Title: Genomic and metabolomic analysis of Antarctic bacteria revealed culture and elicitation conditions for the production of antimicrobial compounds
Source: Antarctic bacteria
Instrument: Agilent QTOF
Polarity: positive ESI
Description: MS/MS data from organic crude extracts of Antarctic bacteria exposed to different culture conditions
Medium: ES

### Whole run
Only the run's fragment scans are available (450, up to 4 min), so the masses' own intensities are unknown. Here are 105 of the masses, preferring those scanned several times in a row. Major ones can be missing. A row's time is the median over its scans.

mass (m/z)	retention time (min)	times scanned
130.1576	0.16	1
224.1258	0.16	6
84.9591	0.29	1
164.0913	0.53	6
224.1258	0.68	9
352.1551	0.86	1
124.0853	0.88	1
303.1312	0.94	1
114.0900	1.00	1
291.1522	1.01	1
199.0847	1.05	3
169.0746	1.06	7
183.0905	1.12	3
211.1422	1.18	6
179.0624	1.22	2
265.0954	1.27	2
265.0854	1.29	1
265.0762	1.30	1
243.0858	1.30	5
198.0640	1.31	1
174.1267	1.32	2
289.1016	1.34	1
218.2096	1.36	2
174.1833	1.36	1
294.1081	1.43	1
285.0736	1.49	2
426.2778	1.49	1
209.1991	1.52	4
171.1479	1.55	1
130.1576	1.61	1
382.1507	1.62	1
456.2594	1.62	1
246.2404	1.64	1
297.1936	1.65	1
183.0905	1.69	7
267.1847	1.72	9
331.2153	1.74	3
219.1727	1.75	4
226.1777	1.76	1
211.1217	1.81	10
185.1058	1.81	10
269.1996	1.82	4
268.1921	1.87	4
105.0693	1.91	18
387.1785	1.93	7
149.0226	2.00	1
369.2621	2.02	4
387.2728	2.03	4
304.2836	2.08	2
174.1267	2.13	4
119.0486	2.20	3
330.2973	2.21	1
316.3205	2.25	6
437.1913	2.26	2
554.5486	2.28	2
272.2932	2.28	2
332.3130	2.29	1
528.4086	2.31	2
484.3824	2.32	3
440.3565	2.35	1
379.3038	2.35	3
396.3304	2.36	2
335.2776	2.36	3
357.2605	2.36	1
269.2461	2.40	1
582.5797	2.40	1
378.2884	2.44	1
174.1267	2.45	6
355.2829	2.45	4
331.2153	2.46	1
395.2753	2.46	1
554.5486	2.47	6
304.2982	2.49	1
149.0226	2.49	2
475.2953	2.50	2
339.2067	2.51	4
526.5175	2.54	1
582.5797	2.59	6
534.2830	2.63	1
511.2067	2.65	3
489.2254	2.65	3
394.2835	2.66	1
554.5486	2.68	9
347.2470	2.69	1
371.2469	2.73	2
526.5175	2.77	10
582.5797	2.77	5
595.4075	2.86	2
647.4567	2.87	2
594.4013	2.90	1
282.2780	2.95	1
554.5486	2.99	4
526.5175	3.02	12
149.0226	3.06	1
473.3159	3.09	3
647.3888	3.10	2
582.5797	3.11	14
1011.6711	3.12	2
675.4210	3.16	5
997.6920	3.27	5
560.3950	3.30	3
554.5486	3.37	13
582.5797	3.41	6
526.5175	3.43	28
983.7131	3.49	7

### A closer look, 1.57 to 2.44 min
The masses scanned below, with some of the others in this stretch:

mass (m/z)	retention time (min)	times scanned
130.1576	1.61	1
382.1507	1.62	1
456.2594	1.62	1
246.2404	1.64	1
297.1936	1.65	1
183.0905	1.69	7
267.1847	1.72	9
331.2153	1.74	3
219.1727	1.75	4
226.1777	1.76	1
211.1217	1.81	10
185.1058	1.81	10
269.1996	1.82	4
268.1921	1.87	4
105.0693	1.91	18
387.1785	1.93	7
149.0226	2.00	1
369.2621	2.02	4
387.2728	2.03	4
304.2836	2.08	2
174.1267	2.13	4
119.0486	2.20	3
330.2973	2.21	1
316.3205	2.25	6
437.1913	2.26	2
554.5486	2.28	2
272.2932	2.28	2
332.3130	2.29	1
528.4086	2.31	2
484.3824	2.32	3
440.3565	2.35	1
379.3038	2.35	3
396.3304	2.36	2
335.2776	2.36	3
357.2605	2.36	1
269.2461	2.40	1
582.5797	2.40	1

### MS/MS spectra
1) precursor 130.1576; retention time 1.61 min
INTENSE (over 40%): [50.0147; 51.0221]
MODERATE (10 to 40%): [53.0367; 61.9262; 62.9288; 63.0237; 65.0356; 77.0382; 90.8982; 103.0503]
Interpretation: Best ion formula, uncertain: C8H20N+. A better scan would help confirm this.

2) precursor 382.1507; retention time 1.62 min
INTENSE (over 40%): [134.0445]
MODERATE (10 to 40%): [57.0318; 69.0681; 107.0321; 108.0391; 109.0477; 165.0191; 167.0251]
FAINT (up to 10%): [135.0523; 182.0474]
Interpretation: [M+H]+ of C16H23N5O4S; best candidate, uncertain: CSc1nc(NCC=C(C)C)c2ncn(C3OC(CO)C(O)C3O)c2n1. Estimated probability 0.61. Likely class: Purine nucleosides.
Structure candidates for C16H23N5O4S [M+H]+, most likely first: CSc1nc(NCC=C(C)C)c2ncn(C3OC(CO)C(O)C3O)c2n1 (61%); other (39%)
Peak assignments: 165.0191 C8H5O4+; 69.0681 C5H9+

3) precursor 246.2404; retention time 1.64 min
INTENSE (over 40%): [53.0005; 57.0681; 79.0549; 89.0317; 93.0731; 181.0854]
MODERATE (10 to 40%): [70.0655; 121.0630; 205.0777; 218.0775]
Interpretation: Best ion formula, uncertain: C14H32NO2+. A better scan would help confirm this. Much of the strong signal is not assigned to this ion.

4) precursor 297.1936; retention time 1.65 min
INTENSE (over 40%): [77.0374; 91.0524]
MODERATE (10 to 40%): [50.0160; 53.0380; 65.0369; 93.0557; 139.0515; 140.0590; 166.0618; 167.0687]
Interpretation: Ion C19H25N2O+, likely [M+H]+ of C19H24N2O; structure open. A better scan would help confirm this. Estimated probability 0.72.
Peak assignments: 91.0524 C7H7+; 77.0374 C6H5+; 65.0369 C5H5+; 53.0380 C4H5+

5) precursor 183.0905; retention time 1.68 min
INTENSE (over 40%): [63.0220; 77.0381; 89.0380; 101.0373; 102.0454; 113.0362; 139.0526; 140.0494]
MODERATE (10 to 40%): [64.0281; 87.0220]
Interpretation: Ion C12H11N2+, likely [M+H]+ of C12H10N2; structure open. Estimated probability 0.96.
Structure candidates for C12H10N2 [M+H]+, most likely first: 5,10-dihydrophenazine, c1ccc2c(c1)Nc1ccccc1N2 (7%); 9H-carbazol-3-amine, Nc1ccc2[nH]c3ccccc3c2c1 (5%); other (88%)
Peak assignments: 140.0494 C10H6N+ loss of C2H5N; 139.0526 C11H7+ loss of CH4N2; 101.0373 C8H5+ loss of C4H6N2; 89.0380 C7H5+ loss of C5H6N2; 77.0381 C6H5+; 63.0220 C5H3+

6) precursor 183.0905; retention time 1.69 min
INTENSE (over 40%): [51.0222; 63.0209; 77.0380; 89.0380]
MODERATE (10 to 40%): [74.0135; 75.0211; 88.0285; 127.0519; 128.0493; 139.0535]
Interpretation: Ion C12H11N2+, likely [M+H]+ of C12H10N2; structure open. Estimated probability 0.97.
Structure candidates for C12H10N2 [M+H]+, most likely first: 5,10-dihydrophenazine, c1ccc2c(c1)Nc1ccccc1N2 (7%); 9H-carbazol-3-amine, Nc1ccc2[nH]c3ccccc3c2c1 (5%); other (88%)
Peak assignments: 139.0535 C11H7+ loss of CH4N2; 128.0493 C9H6N+ loss of C3H5N; 89.0380 C7H5+ loss of C5H6N2; 77.0380 C6H5+; 51.0222 C4H3+

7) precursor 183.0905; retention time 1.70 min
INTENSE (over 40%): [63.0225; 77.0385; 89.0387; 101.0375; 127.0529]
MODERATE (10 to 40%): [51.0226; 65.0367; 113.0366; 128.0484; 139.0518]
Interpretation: Ion C12H11N2+, likely [M+H]+ of C12H10N2; structure open. Estimated probability 0.97.
Structure candidates for C12H10N2 [M+H]+, most likely first: 5,10-dihydrophenazine, c1ccc2c(c1)Nc1ccccc1N2 (7%); 9H-carbazol-3-amine, Nc1ccc2[nH]c3ccccc3c2c1 (5%); other (88%)
Peak assignments: 128.0484 C9H6N+ loss of C3H5N; 127.0529 C10H7+ loss of C2H4N2; 113.0366 C9H5+ loss of C3H6N2; 101.0375 C8H5+ loss of C4H6N2; 89.0387 C7H5+ loss of C5H6N2; 77.0385 C6H5+; 65.0367 C5H5+; 63.0225 C5H3+; 51.0226 C4H3+

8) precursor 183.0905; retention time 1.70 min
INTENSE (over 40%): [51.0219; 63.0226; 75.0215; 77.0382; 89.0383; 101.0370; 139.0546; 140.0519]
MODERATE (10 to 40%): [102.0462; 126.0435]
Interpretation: Ion C12H11N2+, likely [M+H]+ of C12H10N2; structure open. Estimated probability 0.97.
Structure candidates for C12H10N2 [M+H]+, most likely first: 5,10-dihydrophenazine, c1ccc2c(c1)Nc1ccccc1N2 (7%); 9H-carbazol-3-amine, Nc1ccc2[nH]c3ccccc3c2c1 (5%); other (88%)
Peak assignments: 139.0546 C11H7+ loss of CH4N2; 101.0370 C8H5+ loss of C4H6N2; 89.0383 C7H5+ loss of C5H6N2; 77.0382 C6H5+; 63.0226 C5H3+; 51.0219 C4H3+

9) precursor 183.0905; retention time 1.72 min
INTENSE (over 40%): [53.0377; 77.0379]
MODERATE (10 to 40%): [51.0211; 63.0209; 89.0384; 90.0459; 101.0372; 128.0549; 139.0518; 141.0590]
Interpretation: Ion C12H11N2+, likely [M+H]+ of C12H10N2; structure open. Estimated probability 0.91.
Structure candidates for C12H10N2 [M+H]+, most likely first: 5,10-dihydrophenazine, c1ccc2c(c1)Nc1ccccc1N2 (15%); other (85%)
Peak assignments: 101.0372 C8H5+ loss of C4H6N2; 89.0384 C7H5+ loss of C5H6N2; 77.0379 C6H5+; 53.0377 C4H5+; 51.0211 C4H3+

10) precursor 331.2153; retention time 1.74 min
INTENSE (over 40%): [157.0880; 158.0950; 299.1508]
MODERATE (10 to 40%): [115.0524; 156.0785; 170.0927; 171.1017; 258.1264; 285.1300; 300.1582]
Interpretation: [M]+ of C23H27N2; best candidate, uncertain: CN1C(=CC2=[N+](C)c3ccccc3C2(C)C)C(C)(C)c2ccccc21. Much of the strong signal is not assigned to this ion.

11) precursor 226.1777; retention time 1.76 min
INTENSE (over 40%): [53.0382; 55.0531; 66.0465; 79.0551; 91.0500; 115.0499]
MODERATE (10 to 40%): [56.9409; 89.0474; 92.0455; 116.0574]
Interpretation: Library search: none. No confident formula. By mass alone: 55.0531 C4H7+.

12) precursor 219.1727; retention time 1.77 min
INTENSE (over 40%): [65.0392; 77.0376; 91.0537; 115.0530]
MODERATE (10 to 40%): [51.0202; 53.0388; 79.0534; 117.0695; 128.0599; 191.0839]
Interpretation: The ion is C15H23O+. Estimated probability 0.99.
Peak assignments: 117.0695 C9H9+; 115.0530 C9H7+; 91.0537 C7H7+; 79.0534 C6H7+; 77.0376 C6H5+; 65.0392 C5H5+; 53.0388 C4H5+

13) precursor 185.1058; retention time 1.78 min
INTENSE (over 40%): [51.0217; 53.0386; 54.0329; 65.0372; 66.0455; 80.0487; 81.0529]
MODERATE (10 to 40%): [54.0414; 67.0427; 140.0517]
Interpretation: Ion C12H13N2+, likely [M+H]+ of C12H12N2; structure open. Estimated probability 0.97.
Peak assignments: 80.0487 C5H6N+; 65.0372 C5H5+; 54.0329 C3H4N+; 53.0386 C4H5+; 51.0217 C4H3+

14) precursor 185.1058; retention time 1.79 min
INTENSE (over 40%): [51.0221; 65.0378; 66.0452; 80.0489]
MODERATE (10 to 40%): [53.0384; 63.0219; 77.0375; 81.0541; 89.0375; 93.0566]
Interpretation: Ion C12H13N2+, likely [M+H]+ of C12H12N2; structure open. Estimated probability 0.98.
Peak assignments: 89.0375 C7H5+ loss of C5H8N2; 80.0489 C5H6N+; 77.0375 C6H5+; 65.0378 C5H5+; 63.0219 C5H3+; 53.0384 C4H5+; 51.0221 C4H3+

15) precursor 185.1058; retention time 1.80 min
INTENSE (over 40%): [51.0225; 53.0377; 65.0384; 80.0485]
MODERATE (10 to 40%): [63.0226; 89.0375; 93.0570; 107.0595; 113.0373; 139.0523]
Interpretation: Ion C12H13N2+, likely [M+H]+ of C12H12N2; structure open. Estimated probability 0.98.
Peak assignments: 139.0523 C11H7+ loss of CH6N2; 113.0373 C9H5+ loss of C3H8N2; 107.0595 C6H7N2+ loss of C6H6; 89.0375 C7H5+ loss of C5H8N2; 80.0485 C5H6N+; 65.0384 C5H5+; 63.0226 C5H3+; 53.0377 C4H5+; 51.0225 C4H3+

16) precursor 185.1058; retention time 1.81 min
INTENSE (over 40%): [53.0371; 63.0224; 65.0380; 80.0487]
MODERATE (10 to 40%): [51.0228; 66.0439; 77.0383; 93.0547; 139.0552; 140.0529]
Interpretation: Ion C12H13N2+, likely [M+H]+ of C12H12N2; structure open. Estimated probability 0.98.
Peak assignments: 139.0552 C11H7+ loss of CH6N2; 80.0487 C5H6N+; 77.0383 C6H5+; 65.0380 C5H5+; 63.0224 C5H3+; 53.0371 C4H5+; 51.0228 C4H3+

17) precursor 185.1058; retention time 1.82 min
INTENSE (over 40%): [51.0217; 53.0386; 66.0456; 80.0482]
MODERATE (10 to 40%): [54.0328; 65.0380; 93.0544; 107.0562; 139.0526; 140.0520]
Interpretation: Ion C12H13N2+, likely [M+H]+ of C12H12N2; structure open. Estimated probability 0.96.
Peak assignments: 139.0526 C11H7+ loss of CH6N2; 80.0482 C5H6N+; 65.0380 C5H5+; 54.0328 C3H4N+; 53.0386 C4H5+; 51.0217 C4H3+

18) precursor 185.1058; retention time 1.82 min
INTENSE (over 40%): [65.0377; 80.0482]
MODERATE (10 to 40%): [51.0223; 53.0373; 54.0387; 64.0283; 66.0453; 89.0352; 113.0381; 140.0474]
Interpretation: Ion C12H13N2+, likely [M+H]+ of C12H12N2; structure open. Estimated probability 0.97.
Peak assignments: 140.0474 C10H6N+ loss of C2H7N; 113.0381 C9H5+ loss of C3H8N2; 80.0482 C5H6N+; 65.0377 C5H5+; 53.0373 C4H5+; 51.0223 C4H3+

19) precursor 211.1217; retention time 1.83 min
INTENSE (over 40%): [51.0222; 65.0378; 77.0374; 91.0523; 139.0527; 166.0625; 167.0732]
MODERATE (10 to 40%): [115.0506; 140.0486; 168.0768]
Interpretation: Ion C14H15N2+, likely [M+H]+ of C14H14N2; structure open. Estimated probability 0.88.
Structure candidates for C14H14N2 [M+H]+, most likely first: N,N-diphenylaziridin-1-amine, c1ccc(N(c2ccccc2)N2CC2)cc1 (7%); 2-ethenyl-1,1-diphenylhydrazine, C=CNN(c1ccccc1)c1ccccc1 (5%); other (88%)
Peak assignments: 140.0486 C10H6N+ loss of C4H9N; 139.0527 C11H7+ loss of C3H8N2; 91.0523 C7H7+; 77.0374 C6H5+; 65.0378 C5H5+; 51.0222 C4H3+

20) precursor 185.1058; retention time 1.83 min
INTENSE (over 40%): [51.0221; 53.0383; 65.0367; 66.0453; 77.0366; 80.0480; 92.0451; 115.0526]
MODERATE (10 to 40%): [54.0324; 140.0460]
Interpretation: Ion C12H13N2+, likely [M+H]+ of C12H12N2; structure open. A better scan would help confirm this. Estimated probability 0.93.
Structure candidates for C12H12N2 [M+H]+, most likely first: N-Phenyl-1,4-benzenediamine, Nc1ccc(Nc2ccccc2)cc1 (20%); 2-N-phenylbenzene-1,2-diamine, Nc1ccccc1Nc1ccccc1 (4%); other (76%)
Peak assignments: 115.0526 C9H7+ loss of C3H6N2; 80.0480 C5H6N+; 54.0324 C3H4N+; 53.0383 C4H5+; 51.0221 C4H3+

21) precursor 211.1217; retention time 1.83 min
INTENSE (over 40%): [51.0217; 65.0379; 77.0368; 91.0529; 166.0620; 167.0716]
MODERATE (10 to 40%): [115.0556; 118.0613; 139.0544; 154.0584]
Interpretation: Ion C14H15N2+, likely [M+H]+ of C14H14N2; structure open. Estimated probability 0.88.
Structure candidates for C14H14N2 [M+H]+, most likely first: N,N-diphenylaziridin-1-amine, c1ccc(N(c2ccccc2)N2CC2)cc1 (7%); 2-ethenyl-1,1-diphenylhydrazine, C=CNN(c1ccccc1)c1ccccc1 (5%); other (88%)
Peak assignments: 139.0544 C11H7+ loss of C3H8N2; 91.0529 C7H7+; 77.0368 C6H5+; 65.0379 C5H5+; 51.0217 C4H3+

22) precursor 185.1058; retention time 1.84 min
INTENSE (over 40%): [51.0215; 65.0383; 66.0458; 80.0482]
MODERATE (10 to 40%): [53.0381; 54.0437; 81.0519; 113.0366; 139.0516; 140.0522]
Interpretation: Ion C12H13N2+, likely [M+H]+ of C12H12N2; structure open. A better scan would help confirm this. Estimated probability 0.93.
Structure candidates for C12H12N2 [M+H]+, most likely first: N-Phenyl-1,4-benzenediamine, Nc1ccc(Nc2ccccc2)cc1 (13%); 2-N-phenylbenzene-1,2-diamine, Nc1ccccc1Nc1ccccc1 (6%); other (81%)
Peak assignments: 113.0366 C9H5+ loss of C3H8N2; 80.0482 C5H6N+; 65.0383 C5H5+; 53.0381 C4H5+; 51.0215 C4H3+

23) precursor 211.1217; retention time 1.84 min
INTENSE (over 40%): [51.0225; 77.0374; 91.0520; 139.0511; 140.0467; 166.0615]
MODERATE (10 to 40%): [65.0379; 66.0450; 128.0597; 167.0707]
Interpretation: Ion C14H15N2+, likely [M+H]+ of C14H14N2; structure open. Much of the strong signal is not assigned to this ion.

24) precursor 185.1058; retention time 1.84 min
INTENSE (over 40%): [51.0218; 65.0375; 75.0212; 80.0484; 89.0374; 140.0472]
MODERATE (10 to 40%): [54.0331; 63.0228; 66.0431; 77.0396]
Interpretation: Ion C12H13N2+, likely [M+H]+ of C12H12N2; structure open. A better scan would help confirm this. Estimated probability 0.93.
Peak assignments: 89.0374 C7H5+ loss of C5H8N2; 80.0484 C5H6N+; 77.0396 C6H5+; 65.0375 C5H5+; 63.0228 C5H3+; 54.0331 C3H4N+; 51.0218 C4H3+

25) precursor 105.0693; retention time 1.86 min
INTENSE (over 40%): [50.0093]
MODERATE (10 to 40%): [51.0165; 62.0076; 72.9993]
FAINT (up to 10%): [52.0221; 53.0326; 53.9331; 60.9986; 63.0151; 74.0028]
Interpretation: The ion is C8H9+. Much of the strong signal is not assigned to this ion.

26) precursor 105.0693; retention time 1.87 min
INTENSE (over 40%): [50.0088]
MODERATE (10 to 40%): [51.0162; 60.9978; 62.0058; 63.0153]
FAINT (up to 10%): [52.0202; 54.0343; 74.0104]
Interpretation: The ion is C8H9+. Much of the strong signal is not assigned to this ion.

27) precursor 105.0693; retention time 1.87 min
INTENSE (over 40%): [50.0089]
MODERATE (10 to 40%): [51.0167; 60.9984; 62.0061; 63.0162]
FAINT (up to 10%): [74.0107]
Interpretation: The ion is C8H9+. Much of the strong signal is not assigned to this ion.

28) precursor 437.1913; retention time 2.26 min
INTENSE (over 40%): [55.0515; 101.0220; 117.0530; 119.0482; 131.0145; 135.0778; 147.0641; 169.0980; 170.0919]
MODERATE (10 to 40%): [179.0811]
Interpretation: Best ion formula, uncertain: C24H30NaO6+. A better scan would help confirm this. Estimated probability 0.83.
Structure candidates for C24H30O6 [M+Na]+, most likely first: Eplerenone, COC(=O)C1CC2=CC(=O)CCC2(C)C23OC2CC2(C)C(CCC24CCC(=O)O4)C13 (24%); other (76%)
Peak assignments: 147.0641 C6H11O4+; 135.0778 C7H12NaO+; 119.0482 C8H7O+; 117.0530 C5H9O3+

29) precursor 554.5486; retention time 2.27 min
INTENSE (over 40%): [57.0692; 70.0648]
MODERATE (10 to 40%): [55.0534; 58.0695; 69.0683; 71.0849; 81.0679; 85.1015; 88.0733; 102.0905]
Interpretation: Best ion formula, uncertain: C35H72NO3+. Estimated probability 0.88.
Peak assignments: 85.1015 C6H13+; 71.0849 C5H11+; 69.0683 C5H9+; 57.0692 C4H9+; 55.0534 C4H7+

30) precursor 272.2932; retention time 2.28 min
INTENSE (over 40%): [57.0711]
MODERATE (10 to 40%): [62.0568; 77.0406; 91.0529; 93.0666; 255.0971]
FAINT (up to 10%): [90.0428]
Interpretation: Best ion formula, uncertain: C17H38NO+. A better scan would help confirm this. Estimated probability 0.77.
Peak assignments: 57.0711 C4H9+

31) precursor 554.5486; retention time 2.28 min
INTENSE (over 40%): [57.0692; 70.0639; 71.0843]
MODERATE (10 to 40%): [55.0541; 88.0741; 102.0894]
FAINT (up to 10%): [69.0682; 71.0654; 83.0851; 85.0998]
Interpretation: Best ion formula, uncertain: C35H72NO3+. Estimated probability 0.88.
Peak assignments: 85.0998 C6H13+; 83.0851 C6H11+; 71.0843 C5H11+; 69.0682 C5H9+; 57.0692 C4H9+; 55.0541 C4H7+

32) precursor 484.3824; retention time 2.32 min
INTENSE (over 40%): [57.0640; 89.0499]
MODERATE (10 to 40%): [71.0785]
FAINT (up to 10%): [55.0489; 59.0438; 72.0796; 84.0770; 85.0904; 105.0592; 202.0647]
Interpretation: The ion is C24H54NO8+. A better scan would help confirm this. Much of the strong signal is not assigned to this ion.

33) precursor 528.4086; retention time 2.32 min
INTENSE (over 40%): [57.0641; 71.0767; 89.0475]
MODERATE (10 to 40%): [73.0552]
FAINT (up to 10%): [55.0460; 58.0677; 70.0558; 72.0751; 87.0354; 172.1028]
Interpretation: Best ion formula, uncertain: C26H58NO9+. A better scan would help confirm this. Much of the strong signal is not assigned to this ion.

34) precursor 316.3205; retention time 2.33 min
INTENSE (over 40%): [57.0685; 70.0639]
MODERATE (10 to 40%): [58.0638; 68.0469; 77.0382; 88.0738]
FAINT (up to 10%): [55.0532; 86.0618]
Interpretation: Tentatively 2-[2-hydroxyethyl(pentadecyl)amino]ethanol, CCCCCCCCCCCCCCCN(CCO)CCO or a related isomer (C19H41NO2, [M+H]+). Estimated probability 0.55. Likely class: Organonitrogen compounds.
Peak assignments: 88.0738 C4H10NO+; 70.0639 C4H8N+; 58.0638 C3H8N+; 57.0685 C4H9+; 55.0532 C4H7+

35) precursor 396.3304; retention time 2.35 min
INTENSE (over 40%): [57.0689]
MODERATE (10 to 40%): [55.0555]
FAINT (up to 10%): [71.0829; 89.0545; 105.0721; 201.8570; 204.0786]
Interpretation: Best ion formula, uncertain: C20H46NO6+. Estimated probability 0.68.
Structure candidates for C20H42O6 [M+NH4]+, most likely first: 2-[2-[2-[2-(2-decoxyethoxy)ethoxy]ethoxy]ethoxy]ethanol, CCCCCCCCCCOCCOCCOCCOCCOCCO (16%); CCCCC(CC)CCCOCCOCCOCCOCCOCCO (6%); CCCCCCC(C)CCOCCOCCOCCOCCOCCO (4%); other (74%)
Peak assignments: 57.0689 C4H9+; 55.0555 C4H7+

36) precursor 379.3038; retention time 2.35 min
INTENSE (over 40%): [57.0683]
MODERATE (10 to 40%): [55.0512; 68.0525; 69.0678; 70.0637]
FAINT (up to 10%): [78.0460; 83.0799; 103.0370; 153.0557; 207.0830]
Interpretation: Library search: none. No confident formula. By mass alone: 70.0637 C4H8N+, 57.0683 C4H9+.

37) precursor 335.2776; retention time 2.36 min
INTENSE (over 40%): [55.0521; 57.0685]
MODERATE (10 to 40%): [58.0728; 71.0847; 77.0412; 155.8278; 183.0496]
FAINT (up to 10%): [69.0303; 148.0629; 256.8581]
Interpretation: The ion is C18H39O5+. A better scan would help confirm this. Much of the strong signal is not assigned to this ion.

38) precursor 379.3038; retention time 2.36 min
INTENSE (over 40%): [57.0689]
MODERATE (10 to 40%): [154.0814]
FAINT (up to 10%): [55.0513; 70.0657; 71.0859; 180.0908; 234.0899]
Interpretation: Best ion formula, uncertain: C20H43O6+. This ion alone may not settle the call. Estimated probability 0.76.
Peak assignments: 71.0859 C5H11+; 57.0689 C4H9+

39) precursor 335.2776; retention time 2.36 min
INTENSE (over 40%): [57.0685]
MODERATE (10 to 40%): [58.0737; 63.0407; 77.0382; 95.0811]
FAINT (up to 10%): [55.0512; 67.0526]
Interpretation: Ion C18H39O5+, likely [M+H]+ of C18H38O5; structure open. Estimated probability 0.75.
Peak assignments: 77.0382 C6H5+; 67.0526 C5H7+; 57.0685 C4H9+

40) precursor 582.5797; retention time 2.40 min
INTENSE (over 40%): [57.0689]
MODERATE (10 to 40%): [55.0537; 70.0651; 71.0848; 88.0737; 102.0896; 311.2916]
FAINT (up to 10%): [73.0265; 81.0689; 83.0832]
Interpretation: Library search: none. No confident formula. By mass alone: 71.0848 C5H11+, 70.0651 C4H8N+, 57.0689 C4H9+, 55.0537 C4H7+.

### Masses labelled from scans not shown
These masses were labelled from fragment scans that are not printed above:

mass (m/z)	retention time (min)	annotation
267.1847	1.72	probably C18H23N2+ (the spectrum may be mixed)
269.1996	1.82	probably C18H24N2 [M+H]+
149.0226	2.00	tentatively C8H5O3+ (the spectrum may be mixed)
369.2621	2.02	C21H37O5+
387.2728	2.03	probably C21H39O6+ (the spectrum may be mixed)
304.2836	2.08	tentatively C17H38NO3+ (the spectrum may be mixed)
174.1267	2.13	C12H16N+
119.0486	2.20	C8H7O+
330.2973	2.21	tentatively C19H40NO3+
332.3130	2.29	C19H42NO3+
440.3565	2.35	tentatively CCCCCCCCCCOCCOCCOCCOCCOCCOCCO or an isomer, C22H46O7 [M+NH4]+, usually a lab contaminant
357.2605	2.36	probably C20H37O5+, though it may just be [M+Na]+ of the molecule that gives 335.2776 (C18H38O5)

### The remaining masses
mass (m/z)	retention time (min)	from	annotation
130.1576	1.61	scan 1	tentatively C8H20N+
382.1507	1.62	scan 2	tentatively CSc1nc(NCC=C(C)C)c2ncn(C3OC(CO)C(O)C3O)c2n1, C16H23N5O4S [M+H]+
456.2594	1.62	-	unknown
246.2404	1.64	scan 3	tentatively C14H32NO2+ (the spectrum may be mixed)
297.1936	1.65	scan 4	probably C19H24N2O [M+H]+
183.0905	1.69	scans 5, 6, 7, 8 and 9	probably C12H10N2 [M+H]+
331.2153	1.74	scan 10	tentatively CN1C(=CC2=[N+](C)c3ccccc3C2(C)C)C(C)(C)c2ccccc21, C23H27N2 [M]+ (the spectrum may be mixed), usually a lab contaminant
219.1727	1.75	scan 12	C15H23O+
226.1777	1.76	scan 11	unknown
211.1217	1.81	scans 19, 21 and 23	probably C14H14N2 [M+H]+
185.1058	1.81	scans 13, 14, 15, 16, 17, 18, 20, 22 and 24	probably C12H12N2 [M+H]+
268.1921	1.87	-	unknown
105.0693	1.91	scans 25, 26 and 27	probably C8H9+ (the spectrum may be mixed)
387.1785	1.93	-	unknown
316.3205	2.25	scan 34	tentatively 2-[2-hydroxyethyl(pentadecyl)amino]ethanol or an isomer, C19H41NO2 [M+H]+, usually a lab contaminant
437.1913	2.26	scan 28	tentatively C24H30NaO6+
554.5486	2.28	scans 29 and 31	tentatively C35H72NO3+
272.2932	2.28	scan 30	tentatively C17H38NO+
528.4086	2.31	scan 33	tentatively C26H58NO9+ (the spectrum may be mixed)
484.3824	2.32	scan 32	probably C24H54NO8+ (the spectrum may be mixed)
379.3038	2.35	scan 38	tentatively C20H43O6+
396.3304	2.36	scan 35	tentatively C20H46NO6+
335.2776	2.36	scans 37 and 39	probably C18H38O5 [M+H]+
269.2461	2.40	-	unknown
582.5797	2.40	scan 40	unknown